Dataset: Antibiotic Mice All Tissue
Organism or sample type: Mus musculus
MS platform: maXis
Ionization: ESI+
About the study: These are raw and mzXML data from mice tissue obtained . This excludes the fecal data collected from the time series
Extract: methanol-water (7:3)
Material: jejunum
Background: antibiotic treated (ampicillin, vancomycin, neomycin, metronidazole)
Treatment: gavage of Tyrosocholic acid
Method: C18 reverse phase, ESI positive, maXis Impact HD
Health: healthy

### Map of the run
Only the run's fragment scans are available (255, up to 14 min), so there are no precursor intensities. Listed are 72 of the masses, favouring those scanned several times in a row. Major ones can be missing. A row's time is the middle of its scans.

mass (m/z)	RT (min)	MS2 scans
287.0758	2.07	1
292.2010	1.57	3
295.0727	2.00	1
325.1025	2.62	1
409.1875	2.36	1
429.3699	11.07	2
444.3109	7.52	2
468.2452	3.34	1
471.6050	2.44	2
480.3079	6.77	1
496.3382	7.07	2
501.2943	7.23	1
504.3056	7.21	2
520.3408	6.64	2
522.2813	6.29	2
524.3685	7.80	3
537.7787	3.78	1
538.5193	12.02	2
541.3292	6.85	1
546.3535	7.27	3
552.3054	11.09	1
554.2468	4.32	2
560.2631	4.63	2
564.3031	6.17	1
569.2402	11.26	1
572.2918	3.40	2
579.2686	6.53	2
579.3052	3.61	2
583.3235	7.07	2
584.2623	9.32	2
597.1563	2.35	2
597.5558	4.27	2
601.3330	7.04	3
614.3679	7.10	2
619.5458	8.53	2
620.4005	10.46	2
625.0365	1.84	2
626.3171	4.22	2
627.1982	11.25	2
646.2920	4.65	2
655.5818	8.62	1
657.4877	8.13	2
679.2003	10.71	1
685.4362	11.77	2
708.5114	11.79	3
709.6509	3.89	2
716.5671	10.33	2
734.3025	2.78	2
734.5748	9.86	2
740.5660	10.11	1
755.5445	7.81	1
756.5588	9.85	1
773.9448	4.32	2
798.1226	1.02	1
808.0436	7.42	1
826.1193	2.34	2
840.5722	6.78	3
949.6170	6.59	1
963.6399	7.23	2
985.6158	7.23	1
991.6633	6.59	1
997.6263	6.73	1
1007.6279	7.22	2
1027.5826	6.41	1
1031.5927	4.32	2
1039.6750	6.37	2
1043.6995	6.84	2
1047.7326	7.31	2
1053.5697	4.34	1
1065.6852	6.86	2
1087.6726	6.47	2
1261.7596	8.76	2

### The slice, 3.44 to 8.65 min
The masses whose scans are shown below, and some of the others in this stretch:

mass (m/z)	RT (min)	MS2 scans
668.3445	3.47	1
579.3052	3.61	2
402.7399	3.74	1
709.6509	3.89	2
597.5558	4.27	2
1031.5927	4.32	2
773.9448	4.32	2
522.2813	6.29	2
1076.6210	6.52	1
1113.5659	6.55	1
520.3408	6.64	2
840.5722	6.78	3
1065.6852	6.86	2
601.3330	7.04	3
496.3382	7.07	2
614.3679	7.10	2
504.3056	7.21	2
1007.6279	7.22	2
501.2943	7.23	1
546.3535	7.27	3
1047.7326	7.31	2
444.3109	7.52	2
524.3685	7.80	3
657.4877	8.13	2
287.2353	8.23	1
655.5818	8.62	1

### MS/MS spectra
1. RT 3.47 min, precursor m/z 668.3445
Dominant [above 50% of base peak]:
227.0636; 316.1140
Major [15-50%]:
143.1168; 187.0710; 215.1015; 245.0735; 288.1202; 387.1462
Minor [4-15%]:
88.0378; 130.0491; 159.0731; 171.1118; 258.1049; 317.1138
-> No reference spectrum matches. No confident formula. Small ions: 130.0491 C5H8NO3+.

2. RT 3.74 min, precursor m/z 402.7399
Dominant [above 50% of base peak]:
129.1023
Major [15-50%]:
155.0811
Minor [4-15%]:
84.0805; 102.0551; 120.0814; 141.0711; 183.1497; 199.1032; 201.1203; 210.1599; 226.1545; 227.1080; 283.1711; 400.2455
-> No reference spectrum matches. No confident formula. Small ions: 120.0814 C8H10N+, 102.0551 C4H8NO2+, 84.0805 C5H10N+.

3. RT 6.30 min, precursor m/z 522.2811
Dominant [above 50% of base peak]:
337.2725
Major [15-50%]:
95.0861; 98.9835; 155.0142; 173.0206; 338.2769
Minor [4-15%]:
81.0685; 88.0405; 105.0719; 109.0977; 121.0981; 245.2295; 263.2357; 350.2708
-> Ion formula C24H45NO9P+; adduct and structure open. (p = 1.00).
Annotated peaks:
- m/z 81.0685 C6H9+
- m/z 95.0861 C7H11+
- m/z 98.9835 H4O4P+
- m/z 173.0206 C3H10O6P+
- m/z 263.2357 C18H31O+
- m/z 337.2725 C21H37O3+ (loss of C3H8NO6P)

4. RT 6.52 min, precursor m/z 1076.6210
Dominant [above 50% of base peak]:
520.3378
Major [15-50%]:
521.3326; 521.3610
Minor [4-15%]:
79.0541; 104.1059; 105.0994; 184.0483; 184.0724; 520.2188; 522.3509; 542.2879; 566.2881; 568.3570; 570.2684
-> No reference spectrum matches. No confident formula. Small ions: 104.1059 C5H14NO+, 79.0541 C6H7+.

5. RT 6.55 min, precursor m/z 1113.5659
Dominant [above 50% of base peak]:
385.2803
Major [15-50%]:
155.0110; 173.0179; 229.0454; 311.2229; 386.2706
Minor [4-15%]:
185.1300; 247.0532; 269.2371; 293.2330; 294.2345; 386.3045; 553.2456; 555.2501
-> Tentative composition C56H91O18P2+. Another ion of the same compound would help confirm this.

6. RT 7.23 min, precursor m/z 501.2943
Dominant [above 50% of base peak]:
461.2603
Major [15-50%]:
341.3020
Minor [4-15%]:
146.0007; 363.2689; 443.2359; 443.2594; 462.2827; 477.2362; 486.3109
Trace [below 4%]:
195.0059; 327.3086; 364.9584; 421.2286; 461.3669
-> Ion formula C24H47NaO7P+; adduct and structure open. Another ion of the same compound would help confirm this. (p = 0.96).
Annotated peaks:
- m/z 341.3020 C21H41O3+ (loss of C3H6NaO4P)
- m/z 461.2603 C21H43NaO7P+ (loss of C3H4)

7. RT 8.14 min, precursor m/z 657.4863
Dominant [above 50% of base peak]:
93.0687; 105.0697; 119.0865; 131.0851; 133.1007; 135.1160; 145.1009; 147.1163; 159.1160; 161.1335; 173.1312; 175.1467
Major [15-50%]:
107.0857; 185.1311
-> Ion formula C44H65O4+; adduct and structure open. (p = 0.95).
Annotated peaks:
- m/z 93.0687 C7H9+
- m/z 105.0697 C8H9+
- m/z 107.0857 C8H11+
- m/z 131.0851 C10H11+
- m/z 133.1007 C10H13+
- m/z 135.1160 C10H15+
- m/z 145.1009 C11H13+
- m/z 147.1163 C11H15+
- m/z 159.1160 C12H15+
- m/z 173.1312 C13H17+
- m/z 175.1467 C13H19+
- m/z 185.1311 C14H17+

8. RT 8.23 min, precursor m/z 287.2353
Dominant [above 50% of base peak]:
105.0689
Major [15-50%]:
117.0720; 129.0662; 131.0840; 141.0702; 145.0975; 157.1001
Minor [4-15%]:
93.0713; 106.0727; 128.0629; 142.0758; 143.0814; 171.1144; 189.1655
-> Ion formula C20H31O+; adduct and structure open. (p = 0.99).
Annotated peaks:
- m/z 105.0689 C8H9+ (loss of C12H22O)
- m/z 128.0629 C10H8+•
- m/z 131.0840 C10H11+ (loss of C10H20O)
- m/z 141.0702 C11H9+
- m/z 157.1001 C12H13+ (loss of C8H18O)

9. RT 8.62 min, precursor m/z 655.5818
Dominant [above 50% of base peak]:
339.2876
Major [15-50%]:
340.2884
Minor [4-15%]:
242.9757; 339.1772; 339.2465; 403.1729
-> Tentative composition C38H80NaO6+. This scan alone may not settle the call. (p = 0.89)

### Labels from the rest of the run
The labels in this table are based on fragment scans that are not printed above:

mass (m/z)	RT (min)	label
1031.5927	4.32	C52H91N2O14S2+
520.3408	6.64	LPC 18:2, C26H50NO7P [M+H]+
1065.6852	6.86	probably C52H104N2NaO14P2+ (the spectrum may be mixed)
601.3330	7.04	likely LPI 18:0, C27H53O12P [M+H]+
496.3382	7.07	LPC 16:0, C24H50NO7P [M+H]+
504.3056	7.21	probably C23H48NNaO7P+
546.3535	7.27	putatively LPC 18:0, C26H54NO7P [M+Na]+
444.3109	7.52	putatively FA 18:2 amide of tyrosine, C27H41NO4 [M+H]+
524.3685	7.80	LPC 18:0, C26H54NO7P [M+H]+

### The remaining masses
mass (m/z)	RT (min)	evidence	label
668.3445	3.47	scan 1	not assigned
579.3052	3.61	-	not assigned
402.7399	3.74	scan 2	not assigned
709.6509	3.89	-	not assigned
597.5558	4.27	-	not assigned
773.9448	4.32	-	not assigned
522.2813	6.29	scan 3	C24H45NO9P+
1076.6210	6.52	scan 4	not assigned
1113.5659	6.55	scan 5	tentatively C56H91O18P2+
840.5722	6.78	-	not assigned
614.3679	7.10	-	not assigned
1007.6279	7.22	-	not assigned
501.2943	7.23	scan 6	probably C24H47NaO7P+
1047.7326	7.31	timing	probably [2M+H]+ of the molecule that gives 546.3535 (putatively LPC 18:0)
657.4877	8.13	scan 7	C44H65O4+
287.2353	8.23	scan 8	C20H31O+
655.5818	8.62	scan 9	tentatively C38H80NaO6+

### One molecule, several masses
- At 7.27 min, 2 masses probably come from one molecule, putatively LPC 18:0 (C26H54NO7P): 546.3535 [M+Na]+ and 1047.7326 [2M+H]+.